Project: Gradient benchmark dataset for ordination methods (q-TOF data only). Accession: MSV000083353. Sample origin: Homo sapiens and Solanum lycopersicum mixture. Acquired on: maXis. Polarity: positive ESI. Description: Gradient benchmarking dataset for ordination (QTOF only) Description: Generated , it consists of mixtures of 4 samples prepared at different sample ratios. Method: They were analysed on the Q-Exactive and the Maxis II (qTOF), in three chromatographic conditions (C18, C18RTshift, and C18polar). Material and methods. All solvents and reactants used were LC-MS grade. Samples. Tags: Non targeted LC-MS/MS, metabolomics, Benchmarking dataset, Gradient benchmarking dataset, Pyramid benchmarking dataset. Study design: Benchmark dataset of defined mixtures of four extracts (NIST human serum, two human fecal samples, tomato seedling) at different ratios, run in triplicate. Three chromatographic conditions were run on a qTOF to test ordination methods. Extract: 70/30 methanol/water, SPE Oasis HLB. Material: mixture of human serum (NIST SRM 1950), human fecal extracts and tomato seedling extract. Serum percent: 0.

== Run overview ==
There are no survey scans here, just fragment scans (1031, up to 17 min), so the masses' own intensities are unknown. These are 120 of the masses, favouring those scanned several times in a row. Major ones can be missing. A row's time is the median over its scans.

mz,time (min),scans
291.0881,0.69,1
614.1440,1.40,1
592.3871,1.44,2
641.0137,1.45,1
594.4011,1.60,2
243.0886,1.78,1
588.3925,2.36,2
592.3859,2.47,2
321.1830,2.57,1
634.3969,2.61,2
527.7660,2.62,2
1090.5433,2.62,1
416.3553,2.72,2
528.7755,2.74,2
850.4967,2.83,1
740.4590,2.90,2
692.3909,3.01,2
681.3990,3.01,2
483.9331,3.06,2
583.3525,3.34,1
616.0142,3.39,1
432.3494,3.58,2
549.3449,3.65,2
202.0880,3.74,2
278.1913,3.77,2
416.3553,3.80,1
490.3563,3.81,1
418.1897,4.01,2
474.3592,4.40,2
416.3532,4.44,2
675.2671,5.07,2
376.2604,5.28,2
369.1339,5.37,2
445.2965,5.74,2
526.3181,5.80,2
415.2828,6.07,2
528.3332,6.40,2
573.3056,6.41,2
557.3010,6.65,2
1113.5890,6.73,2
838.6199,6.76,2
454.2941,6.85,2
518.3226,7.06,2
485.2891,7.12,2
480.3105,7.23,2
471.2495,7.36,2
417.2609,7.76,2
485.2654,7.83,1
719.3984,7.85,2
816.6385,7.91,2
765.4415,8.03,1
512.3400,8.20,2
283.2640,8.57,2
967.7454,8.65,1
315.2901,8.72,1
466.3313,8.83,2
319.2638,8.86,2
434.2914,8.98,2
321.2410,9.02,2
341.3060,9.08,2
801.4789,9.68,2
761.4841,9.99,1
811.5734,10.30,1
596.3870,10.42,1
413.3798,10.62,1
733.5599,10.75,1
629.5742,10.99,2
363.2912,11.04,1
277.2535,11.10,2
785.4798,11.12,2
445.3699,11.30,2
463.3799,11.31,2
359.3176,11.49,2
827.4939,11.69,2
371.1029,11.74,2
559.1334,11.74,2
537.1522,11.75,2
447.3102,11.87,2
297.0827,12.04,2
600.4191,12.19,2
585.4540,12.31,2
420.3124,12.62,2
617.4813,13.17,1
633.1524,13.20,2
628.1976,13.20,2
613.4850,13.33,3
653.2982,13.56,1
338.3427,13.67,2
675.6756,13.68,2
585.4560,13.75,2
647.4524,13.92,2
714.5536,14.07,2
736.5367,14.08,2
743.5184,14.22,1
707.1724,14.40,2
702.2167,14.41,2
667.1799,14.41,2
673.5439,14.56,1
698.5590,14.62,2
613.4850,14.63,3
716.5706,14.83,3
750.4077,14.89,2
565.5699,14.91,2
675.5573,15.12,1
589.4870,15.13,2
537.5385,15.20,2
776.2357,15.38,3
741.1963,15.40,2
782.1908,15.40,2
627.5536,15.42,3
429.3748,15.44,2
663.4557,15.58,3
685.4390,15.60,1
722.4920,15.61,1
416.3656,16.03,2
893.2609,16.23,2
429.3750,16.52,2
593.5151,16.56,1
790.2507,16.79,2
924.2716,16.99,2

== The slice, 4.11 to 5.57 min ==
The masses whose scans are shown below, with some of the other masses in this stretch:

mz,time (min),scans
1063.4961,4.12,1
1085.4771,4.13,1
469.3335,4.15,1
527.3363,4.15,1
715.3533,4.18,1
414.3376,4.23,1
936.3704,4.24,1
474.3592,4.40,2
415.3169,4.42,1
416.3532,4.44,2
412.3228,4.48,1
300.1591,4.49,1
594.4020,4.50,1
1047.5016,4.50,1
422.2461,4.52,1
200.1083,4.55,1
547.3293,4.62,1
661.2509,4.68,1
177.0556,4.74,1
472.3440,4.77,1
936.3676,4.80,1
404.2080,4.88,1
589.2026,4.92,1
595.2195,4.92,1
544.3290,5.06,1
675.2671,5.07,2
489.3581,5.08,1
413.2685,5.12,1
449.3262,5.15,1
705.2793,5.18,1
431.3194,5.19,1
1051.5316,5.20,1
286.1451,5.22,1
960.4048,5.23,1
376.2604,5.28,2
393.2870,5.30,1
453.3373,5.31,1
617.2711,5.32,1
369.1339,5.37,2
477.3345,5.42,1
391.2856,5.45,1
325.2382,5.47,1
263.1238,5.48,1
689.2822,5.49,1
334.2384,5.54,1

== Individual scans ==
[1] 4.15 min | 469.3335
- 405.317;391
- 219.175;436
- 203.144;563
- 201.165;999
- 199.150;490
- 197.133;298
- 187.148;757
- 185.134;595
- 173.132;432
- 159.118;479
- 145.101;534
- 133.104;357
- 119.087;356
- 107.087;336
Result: Ion formula C30H45O4+; adduct and structure open. (p = 1.00).
Peaks:
145.101 C11H13+
173.132 C13H17+
185.134 C14H17+
187.148 C14H19+
197.133 C15H17+
201.165 C15H21+
203.144 C14H19O+
219.175 C15H23O+
405.317 C29H41O+

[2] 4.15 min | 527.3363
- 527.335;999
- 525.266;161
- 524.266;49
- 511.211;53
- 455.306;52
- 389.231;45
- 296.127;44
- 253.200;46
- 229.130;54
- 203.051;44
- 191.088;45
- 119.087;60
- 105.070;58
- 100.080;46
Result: Tentative composition C30H48NaO6+. This scan alone may not settle the call.

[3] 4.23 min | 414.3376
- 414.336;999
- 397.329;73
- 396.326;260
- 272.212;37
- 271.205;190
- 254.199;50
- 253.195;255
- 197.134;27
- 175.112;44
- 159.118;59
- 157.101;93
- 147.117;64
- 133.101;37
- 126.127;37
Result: Level 2: Solasodine | C27H43NO2 | [M+H]+ | CC1CCC2(NC1)OC1CC3C4CC=C5CC(O)CCC5(C)C4CCC3(C)C1C2C. Compound class: Steroids and steroid derivatives.
Peaks:
126.127 C8H16N+
133.101 C10H13+
147.117 C11H15+
157.101 C12H13+
175.112 C12H15O+
253.195 C19H25+
271.205 C19H27O+
396.326 C27H42NO+
414.336 C27H44NO2+ precursor

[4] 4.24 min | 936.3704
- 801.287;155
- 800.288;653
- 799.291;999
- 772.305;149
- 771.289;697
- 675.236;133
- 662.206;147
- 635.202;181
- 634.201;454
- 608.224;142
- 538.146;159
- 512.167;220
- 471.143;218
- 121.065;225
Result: [M+H]+ of C54H53N3O12; a weak lead is COc1cc(C=C(Oc2cc3c(cc2OC)C=C(C(=O)NCCc2ccc(O)cc2)C(C(=O)NCCc2ccc(O)cc2)C3c2ccc(O)c(OC)c2)C(=O)NCCc2ccc(O)cc2)ccc1O or something close to it. This scan alone may not settle the call. (p = 0.51).
Peaks:
121.065 C8H9O+
662.206 C41H30N2O7+•
800.288 C50H42NO9+
Ranked candidates for C54H53N3O12 [M+H]+:
COc1cc(C=C(Oc2cc3c(cc2OC)C=C(C(=O)NCCc2ccc(O)cc2)C(C(=O)NCCc2ccc(O)cc2)C3c2ccc(O)c(OC)c2)C(=O)NCCc2ccc(O)cc2)ccc1O, p=0.36
COc1cc(C2Oc3c(OC)cc(C=C(Oc4ccc(C=CC(=O)NCCc5ccc(O)cc5)cc4OC)C(=O)NCCc4ccc(O)cc4)cc3C2C(=O)NCCc2ccc(O)cc2)ccc1O, p=0.06
not listed, p=0.58

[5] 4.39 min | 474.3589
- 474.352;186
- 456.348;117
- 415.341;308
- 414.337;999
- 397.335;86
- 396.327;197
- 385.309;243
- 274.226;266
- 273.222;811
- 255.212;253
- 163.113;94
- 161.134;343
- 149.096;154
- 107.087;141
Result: Ion formula C29H48NO4+; adduct and structure open. (p = 1.00). Likely class: Steroids and steroid derivatives.
Peaks:
149.096 C10H13O+
163.113 C11H15O+
255.212 C19H27+
273.222 C19H29O+
385.309 C26H41O2+
396.327 C27H42NO+
414.337 C27H44NO2+
456.348 C29H46NO3+

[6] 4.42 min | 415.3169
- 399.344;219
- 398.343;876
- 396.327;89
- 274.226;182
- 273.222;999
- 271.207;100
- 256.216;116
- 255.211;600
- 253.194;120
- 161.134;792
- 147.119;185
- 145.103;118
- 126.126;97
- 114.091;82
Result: Fragments with one fitting formula: 114.091 C6H12NO+. No formula scored well. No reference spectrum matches.

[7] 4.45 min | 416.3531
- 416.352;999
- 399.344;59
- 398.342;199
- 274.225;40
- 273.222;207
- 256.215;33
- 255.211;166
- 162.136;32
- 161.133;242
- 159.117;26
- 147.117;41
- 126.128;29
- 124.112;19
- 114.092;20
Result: C27H45NO2, [M+H]+: Tomatidine or an isomer (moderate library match). CC1CCC2(NC1)OC1CC3C4CCC5CC(O)CCC5(C)C4CCC3(C)C1C2C.
Peaks:
114.092 C6H12NO+
124.112 C8H14N+
126.128 C8H16N+
147.117 C11H15+
159.117 C12H15+
161.133 C12H17+
255.211 C19H27+
273.222 C19H29O+
398.342 C27H44NO+
416.352 C27H46NO2+ precursor

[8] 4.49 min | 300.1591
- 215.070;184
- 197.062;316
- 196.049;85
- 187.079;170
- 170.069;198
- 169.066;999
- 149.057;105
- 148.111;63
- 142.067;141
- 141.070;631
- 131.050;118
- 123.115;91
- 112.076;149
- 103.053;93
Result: Fragments with one fitting formula: 141.070 C11H9+, 112.076 C6H10NO+. No formula scored well. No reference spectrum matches.

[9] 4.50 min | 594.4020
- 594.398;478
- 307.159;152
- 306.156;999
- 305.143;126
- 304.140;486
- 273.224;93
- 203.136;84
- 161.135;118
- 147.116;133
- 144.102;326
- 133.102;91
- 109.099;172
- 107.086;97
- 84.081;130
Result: Fragments with one fitting formula: 144.102 C7H14NO2+, 107.086 C8H11+, 84.081 C5H10N+. No formula scored well. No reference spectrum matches.

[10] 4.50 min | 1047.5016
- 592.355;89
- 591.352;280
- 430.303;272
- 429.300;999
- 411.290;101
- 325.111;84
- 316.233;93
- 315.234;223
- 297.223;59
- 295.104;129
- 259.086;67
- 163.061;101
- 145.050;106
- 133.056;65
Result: Tentative composition C50H79O23+. Another ion of the same compound would help confirm this. (p = 0.79).
Peaks:
145.050 C6H9O4+
163.061 C6H11O5+
297.223 C21H29O+
411.290 C27H39O3+
429.300 C27H41O4+
591.352 C33H51O9+

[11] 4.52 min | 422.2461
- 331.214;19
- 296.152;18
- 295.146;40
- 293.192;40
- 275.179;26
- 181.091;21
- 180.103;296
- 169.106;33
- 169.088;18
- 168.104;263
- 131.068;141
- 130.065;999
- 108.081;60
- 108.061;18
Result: C25H32N3O3+; most likely C25H31N3O3 as [M+H]+. No structure assigned. (p = 0.88).
Peaks:
108.081 C7H10N+
130.065 C9H8N+
180.103 C10H14NO2+

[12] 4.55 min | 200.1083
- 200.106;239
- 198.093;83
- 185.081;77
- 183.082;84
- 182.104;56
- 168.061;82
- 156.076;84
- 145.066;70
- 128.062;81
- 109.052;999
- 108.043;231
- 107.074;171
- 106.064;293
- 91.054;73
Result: C13H14NO+; most likely C13H13NO as [M+H]+. No structure assigned. This scan alone may not settle the call. (p = 0.93).
Peaks:
91.054 C7H7+
107.074 C7H9N+•
109.052 C6H7NO+•
145.066 C10H9O+
200.106 C13H14NO+ precursor

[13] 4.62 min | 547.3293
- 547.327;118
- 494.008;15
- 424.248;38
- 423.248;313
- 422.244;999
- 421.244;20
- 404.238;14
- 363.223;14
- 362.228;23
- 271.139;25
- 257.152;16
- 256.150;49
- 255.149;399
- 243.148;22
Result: C32H43N4O4+; most likely C32H42N4O4 as [M+H]+. No structure assigned. (p = 0.80). Likely class: Tetrapyrroles and derivatives.
Peaks:
255.149 C16H19N2O+
422.244 C25H32N3O3+
547.327 C32H43N4O4+ precursor

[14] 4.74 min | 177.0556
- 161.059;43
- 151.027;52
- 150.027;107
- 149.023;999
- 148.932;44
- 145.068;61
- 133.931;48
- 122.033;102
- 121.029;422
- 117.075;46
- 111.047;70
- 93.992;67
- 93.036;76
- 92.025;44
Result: Ion formula C10H9O3+; adduct and structure open. This scan alone may not settle the call. (p = 0.98).
Peaks:
121.029 C7H5O2+
149.023 C8H5O3+
Ranked candidates for C10H10O4 [M+H-H2O]+:
Monoethyl phthalate, CCOC(=O)c1ccccc1C(=O)O, p=0.32
not listed, p=0.68

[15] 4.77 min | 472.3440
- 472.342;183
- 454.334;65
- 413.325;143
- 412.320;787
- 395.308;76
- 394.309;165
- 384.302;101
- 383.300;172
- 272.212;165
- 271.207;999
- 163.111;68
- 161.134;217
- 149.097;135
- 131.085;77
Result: Ion formula C29H46NO4+; adduct and structure open. (p = 0.99). Likely class: Steroids and steroid derivatives.
Peaks:
131.085 C10H11+
149.097 C10H13O+
271.207 C19H27O+
384.302 C26H40O2+•
394.309 C27H40NO+
412.320 C27H42NO2+
454.334 C29H44NO3+
472.342 C29H46NO4+ precursor

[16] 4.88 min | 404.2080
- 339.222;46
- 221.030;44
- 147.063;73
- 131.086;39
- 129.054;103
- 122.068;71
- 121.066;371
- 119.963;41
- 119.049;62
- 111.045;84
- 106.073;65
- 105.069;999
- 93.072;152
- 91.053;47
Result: Tentative composition C22H30NO6+. (p = 0.55).
Peaks:
91.053 C7H7+
105.069 C8H9+
119.049 C8H7O+
121.066 C8H9O+
129.054 C6H9O3+

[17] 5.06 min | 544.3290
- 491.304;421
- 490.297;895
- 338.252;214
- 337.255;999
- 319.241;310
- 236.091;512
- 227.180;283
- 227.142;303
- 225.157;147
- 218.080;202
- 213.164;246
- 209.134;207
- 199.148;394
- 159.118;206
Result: C31H46NO7+; most likely C31H45NO7 as [M+H]+. No structure assigned. (p = 0.94). Likely class: Steroids and steroid derivatives.
Peaks:
159.118 C12H15+
199.148 C15H19+
213.164 C16H21+
227.142 C16H19O+
227.180 C17H23+
236.091 C12H14NO4+
338.252 C16H36NO6+
490.297 C31H40NO4+
Ranked candidates for C31H45NO7 [M+H]+:
CC(CCC(=O)Nc1ccc(O)c(C(=O)O)c1)C1CCC2C3C(O)CC4CC(O)CCC4(C)C3CC(O)C12C (in silico), p=0.19
not listed, p=0.81

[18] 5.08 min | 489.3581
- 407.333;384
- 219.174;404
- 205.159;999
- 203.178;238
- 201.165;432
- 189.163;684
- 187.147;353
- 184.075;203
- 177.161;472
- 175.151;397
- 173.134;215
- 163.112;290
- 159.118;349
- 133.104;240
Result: Fragments with one fitting formula: 163.112 C11H15O+, 159.118 C12H15+. No formula scored well. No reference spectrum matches.

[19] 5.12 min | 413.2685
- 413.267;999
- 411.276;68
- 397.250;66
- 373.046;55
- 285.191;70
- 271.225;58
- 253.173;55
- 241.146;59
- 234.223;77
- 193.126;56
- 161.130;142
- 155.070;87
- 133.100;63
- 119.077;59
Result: Tentative composition C24H38NaO4+. This scan alone may not settle the call.

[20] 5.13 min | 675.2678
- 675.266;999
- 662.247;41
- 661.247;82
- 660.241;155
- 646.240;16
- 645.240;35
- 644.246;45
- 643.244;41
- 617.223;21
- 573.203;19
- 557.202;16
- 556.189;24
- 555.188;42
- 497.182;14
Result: Level 4: C37H32F2N8O3 | [M+H]+.
Peaks:
573.203 C33H26FN6O3+
617.223 C34H27F2N8O2+
644.246 C36H30F2N8O2+•
646.240 C36H30F2N7O3+
660.241 C36H30F2N8O3+•
661.247 C36H31F2N8O3+
675.266 C37H33F2N8O3+ precursor

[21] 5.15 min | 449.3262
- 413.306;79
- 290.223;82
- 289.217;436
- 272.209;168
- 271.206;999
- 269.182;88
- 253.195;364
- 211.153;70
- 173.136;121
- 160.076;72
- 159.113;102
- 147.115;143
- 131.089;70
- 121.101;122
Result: C27H45O5+; most likely C27H44O5 as [M+H]+. No structure assigned. (p = 0.75).
Peaks:
121.101 C9H13+
271.206 C19H27O+
289.217 C19H29O2+
413.306 C27H41O3+

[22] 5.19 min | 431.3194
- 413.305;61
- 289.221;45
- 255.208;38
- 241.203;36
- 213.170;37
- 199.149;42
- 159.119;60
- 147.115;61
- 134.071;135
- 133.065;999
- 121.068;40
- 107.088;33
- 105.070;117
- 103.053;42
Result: Ion formula C27H43O4+; adduct and structure open. This scan alone may not settle the call. (p = 0.93).
Peaks:
105.070 C8H9+
133.065 C9H9O+
413.305 C27H41O3+
Ranked candidates for C27H42O4 [M+H]+:
1beta-Hydroxycrabbogenin, C=C1CCC2(OC1)OC1CC3C4CCC5CC(O)CC(O)C5(C)C4CCC3(C)C1C2C, p=0.16
not listed, p=0.84

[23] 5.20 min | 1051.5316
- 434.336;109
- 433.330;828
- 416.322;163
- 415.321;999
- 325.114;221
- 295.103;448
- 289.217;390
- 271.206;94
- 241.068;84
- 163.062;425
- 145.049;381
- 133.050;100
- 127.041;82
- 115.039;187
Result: [M+H]+ of C50H82O23; a weak lead is Gitonin, CC1CCC2(OC1)OC1CC3C4CCC5CC(OC6OC(CO)C(OC7OC(CO)C(O)C(OC8OCC(O)C(O)C8O)C7OC7OC(CO)C(O)C(O)C7O)C(O)C6O)C(O)CC5(C)C4CCC3(C)C1C2C or something close to it. (p = 0.52). Likely class: Steroids and steroid derivatives.
Peaks:
115.039 C5H7O3+
133.050 C5H9O4+
145.049 C6H9O4+
271.206 C19H27O+
289.217 C19H29O2+
295.103 C11H19O9+
325.114 C12H21O10+
415.321 C27H43O3+
433.330 C27H45O4+
Ranked candidates for C50H82O23 [M+H]+:
Gitonin, CC1CCC2(OC1)OC1CC3C4CCC5CC(OC6OC(CO)C(OC7OC(CO)C(O)C(OC8OCC(O)C(O)C8O)C7OC7OC(CO)C(O)C(O)C7O)C(O)C6O)C(O)CC5(C)C4CCC3(C)C1C2C, p=0.12
not listed, p=0.88

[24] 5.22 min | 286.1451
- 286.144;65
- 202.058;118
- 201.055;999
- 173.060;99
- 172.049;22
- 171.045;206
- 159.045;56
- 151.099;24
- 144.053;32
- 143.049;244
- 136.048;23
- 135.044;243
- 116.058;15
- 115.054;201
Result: Neutral formula C17H19NO3 ([M+H]+); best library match Piperine, SMILES O=C(C=CC=Cc1ccc2c(c1)OCO2)N1CCCCC1. Isomers are not excluded. Belongs to Alkaloids and derivatives.
Peaks:
115.054 C9H7+
135.044 C8H7O2+
143.049 C10H7O+
171.045 C11H7O2+
173.060 C11H9O2+ (*C=CC=Cc1ccc2c(c1)OCO2)
201.055 C12H9O3+ (*C(=O)C=CC=Cc1ccc2c(c1)OCO2)
286.144 C17H20NO3+ precursor

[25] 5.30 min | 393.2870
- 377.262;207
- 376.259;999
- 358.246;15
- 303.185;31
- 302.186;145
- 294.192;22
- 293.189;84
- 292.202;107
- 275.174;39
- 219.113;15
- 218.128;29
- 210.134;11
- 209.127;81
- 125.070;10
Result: [M+NH4]+ of C21H33N3O3; a weak lead is CC(C)(C)C(=O)Nc1cc(NC(=O)C(C)(C)C)cc(NC(=O)C(C)(C)C)c1 or something close to it. (p = 0.52). Likely class: Benzene and substituted derivatives.
Peaks:
292.202 C16H26N3O2+
376.259 C21H34N3O3+
Ranked candidates for C21H33N3O3 [M+NH4]+:
CC(C)(C)C(=O)Nc1cc(NC(=O)C(C)(C)C)cc(NC(=O)C(C)(C)C)c1, p=0.39
N-[3,5-bis(2-methylbutanoylamino)phenyl]-2-methylbutanamide, CCC(C)C(=O)Nc1cc(NC(=O)C(C)CC)cc(NC(=O)C(C)CC)c1, p=0.05
not listed, p=0.56

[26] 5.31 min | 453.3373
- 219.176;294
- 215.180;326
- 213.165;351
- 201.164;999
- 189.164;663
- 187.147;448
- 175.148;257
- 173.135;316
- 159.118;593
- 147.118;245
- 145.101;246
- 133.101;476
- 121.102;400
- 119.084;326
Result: Ion formula C30H45O3+; adduct and structure open. (p = 1.00).
Peaks:
121.102 C9H13+
133.101 C10H13+
145.101 C11H13+
147.118 C11H15+
159.118 C12H15+
175.148 C13H19+
187.147 C14H19+
189.164 C14H21+
201.164 C15H21+
213.165 C16H21+
215.180 C16H23+
219.176 C15H23O+

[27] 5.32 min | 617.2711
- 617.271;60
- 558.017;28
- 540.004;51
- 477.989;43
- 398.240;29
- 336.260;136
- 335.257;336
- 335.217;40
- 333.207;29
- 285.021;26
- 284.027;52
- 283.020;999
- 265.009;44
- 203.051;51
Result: C27H47NaO12P+; most likely C27H47O12P as [M+Na]+. No structure assigned. (p = 0.93). Likely class: Glycerophospholipids.
Peaks:
265.009 C6H11NaO8P+
283.020 C6H13NaO9P+
617.271 C27H47NaO12P+ precursor

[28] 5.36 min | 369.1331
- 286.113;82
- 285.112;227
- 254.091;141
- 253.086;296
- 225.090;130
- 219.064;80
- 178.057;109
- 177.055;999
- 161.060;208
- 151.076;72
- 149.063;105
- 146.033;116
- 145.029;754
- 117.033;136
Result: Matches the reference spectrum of curcumin. Formula C21H20O6, ion [M+H]+, structure O=C(C=Cc1ccc(O)c(OC)c1)CC(=O)C=Cc1ccc(O)c(OC)c1. Could also be COc1cc(C=CC(=O)C=C(O)C=Cc2ccc(O)c(OC)c2)ccc1O.
Peaks:
145.029 C9H5O2+
151.076 C9H11O2+
161.060 C10H9O2+
177.055 C10H9O3+
253.086 C16H13O3+
285.112 C17H17O4+

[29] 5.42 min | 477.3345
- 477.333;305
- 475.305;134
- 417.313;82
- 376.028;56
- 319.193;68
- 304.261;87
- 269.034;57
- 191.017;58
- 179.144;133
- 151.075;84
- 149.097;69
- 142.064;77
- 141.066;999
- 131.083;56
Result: Tentative composition C27H45N2O5+. (p = 0.80).
Peaks:
141.066 C6H9N2O2+
142.064 C10H8N+
149.097 C10H13O+
151.075 C9H11O2+
417.313 C25H41N2O3+
477.333 C27H45N2O5+ precursor

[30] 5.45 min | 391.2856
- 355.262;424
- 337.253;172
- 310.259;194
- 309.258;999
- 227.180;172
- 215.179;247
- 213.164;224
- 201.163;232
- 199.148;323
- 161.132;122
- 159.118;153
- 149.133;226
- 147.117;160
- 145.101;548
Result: C24H38O4, seen as [M+H]+. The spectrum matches 12-Ketolithocholic acid, CC(CCC(=O)O)C1CCC2C3CCC4CC(O)CCC4(C)C3CC(=O)C12C (MSI level 2). Class: Lipids and lipid-like molecules > Steroids and steroid derivatives.
Peaks:
145.101 C11H13+
147.117 C11H15+
149.133 C11H17+
159.118 C12H15+
161.132 C12H17+
199.148 C15H19+
213.164 C16H21+
215.179 C16H23+
227.180 C17H23+
309.258 C23H33+
337.253 C24H33O+
355.262 C24H35O2+

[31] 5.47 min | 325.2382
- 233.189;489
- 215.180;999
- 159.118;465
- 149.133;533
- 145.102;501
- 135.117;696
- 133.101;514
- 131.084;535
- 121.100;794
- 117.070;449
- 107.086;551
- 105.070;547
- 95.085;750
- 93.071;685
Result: Likely the lipid MG 16:3 (C19H32O4, [M+H]+). (p = 0.86).
Peaks:
93.071 C7H9+
95.085 C7H11+
105.070 C8H9+
107.086 C8H11+
117.070 C9H9+
121.100 C9H13+
133.101 C10H13+
135.117 C10H15+
145.102 C11H13+
149.133 C11H17+
159.118 C12H15+
215.180 C16H23+
233.189 C16H25O+

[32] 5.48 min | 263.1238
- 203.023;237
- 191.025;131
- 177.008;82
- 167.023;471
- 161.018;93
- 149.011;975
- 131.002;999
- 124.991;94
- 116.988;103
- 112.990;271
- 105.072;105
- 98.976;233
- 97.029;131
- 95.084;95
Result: Fragments with one fitting formula: 97.029 C5H5O2+. No formula scored well. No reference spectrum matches.

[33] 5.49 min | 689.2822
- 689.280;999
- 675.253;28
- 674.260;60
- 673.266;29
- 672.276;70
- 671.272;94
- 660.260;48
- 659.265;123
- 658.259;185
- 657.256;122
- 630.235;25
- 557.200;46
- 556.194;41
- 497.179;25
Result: Neutral losses: H2O to 671.272, CH4O to 657.256. No formula scored well. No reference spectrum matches.

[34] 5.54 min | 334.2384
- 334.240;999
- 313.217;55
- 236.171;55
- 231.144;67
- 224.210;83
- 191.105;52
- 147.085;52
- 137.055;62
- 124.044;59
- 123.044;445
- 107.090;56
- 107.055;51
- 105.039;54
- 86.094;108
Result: Tentative composition C20H32NO3+.

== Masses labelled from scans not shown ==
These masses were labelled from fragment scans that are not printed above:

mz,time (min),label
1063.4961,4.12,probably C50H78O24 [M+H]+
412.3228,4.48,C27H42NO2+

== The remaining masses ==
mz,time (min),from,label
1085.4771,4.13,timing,probably [M+Na]+ of the molecule that gives 1063.4961 (C50H78O24)
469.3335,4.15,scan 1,C30H45O4+
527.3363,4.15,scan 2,tentatively C30H48NaO6+
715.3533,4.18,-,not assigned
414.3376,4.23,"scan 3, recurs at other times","putatively Solasodine, C27H43NO2 [M+H]+ (perhaps background, or a peak's tail)"
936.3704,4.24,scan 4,"tentatively COc1cc(C=C(Oc2cc3c(cc2OC)C=C(C(=O)NCCc2ccc(O)cc2)C(C(=O)NCCc2ccc(O)cc2)C3c2ccc(O)c(OC)c2)C(=O)NCCc2ccc(O)cc2)ccc1O or an isomer, C54H53N3O12 [M+H]+"
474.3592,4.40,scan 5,C29H48NO4+
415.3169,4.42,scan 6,not assigned
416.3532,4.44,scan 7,"tentatively Tomatidine or an isomer, C27H45NO2 [M+H]+"
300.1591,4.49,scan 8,not assigned
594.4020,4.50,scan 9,not assigned
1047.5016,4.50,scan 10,tentatively C50H79O23+
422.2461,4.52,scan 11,probably C25H31N3O3 [M+H]+
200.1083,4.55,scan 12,probably C13H13NO [M+H]+
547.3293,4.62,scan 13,probably C32H42N4O4 [M+H]+
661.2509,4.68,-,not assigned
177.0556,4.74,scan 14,probably C10H9O3+
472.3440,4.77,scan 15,C29H46NO4+
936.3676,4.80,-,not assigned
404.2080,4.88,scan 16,tentatively C22H30NO6+
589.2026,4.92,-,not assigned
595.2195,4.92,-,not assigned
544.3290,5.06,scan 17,probably C31H45NO7 [M+H]+
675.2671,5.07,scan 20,probably C37H32F2N8O3 [M+H]+
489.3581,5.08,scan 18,not assigned
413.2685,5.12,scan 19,tentatively C24H38NaO4+
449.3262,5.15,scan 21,probably C27H44O5 [M+H]+
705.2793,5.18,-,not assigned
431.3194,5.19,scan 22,probably C27H43O4+
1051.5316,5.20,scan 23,"tentatively Gitonin or an isomer, C50H82O23 [M+H]+"
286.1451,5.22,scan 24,"putatively Piperine, C17H19NO3 [M+H]+"
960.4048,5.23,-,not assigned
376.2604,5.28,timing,"probably [M+H]+ of the molecule that gives 393.2870 (C21H33N3O3), usually a lab contaminant"
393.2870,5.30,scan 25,"tentatively CC(C)(C)C(=O)Nc1cc(NC(=O)C(C)(C)C)cc(NC(=O)C(C)(C)C)c1 or an isomer, C21H33N3O3 [M+NH4]+, usually a lab contaminant"
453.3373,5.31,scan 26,C30H45O3+
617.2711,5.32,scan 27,probably C27H47O12P [M+Na]+
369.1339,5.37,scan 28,"putatively curcumin or an isomer, C21H20O6 [M+H]+"
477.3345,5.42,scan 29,tentatively C27H45N2O5+
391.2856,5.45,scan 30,"putatively 12-Ketolithocholic acid, C24H38O4 [M+H]+"
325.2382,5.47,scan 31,"likely MG 16:3, C19H32O4 [M+H]+"
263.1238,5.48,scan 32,not assigned
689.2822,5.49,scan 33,not assigned
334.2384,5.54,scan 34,tentatively C20H32NO3+

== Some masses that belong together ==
- At 4.12 min, 2 masses probably come from one molecule, C50H78O24: 1063.4961 [M+H]+ and 1085.4771 [M+Na]+.
- At 5.30 min, 2 masses probably come from one molecule, tentatively CC(C)(C)C(=O)Nc1cc(NC(=O)C(C)(C)C)cc(NC(=O)C(C)(C)C)c1 or an isomer (C21H33N3O3), usually a lab contaminant: 393.2870 [M+NH4]+ and 376.2604 [M+H]+.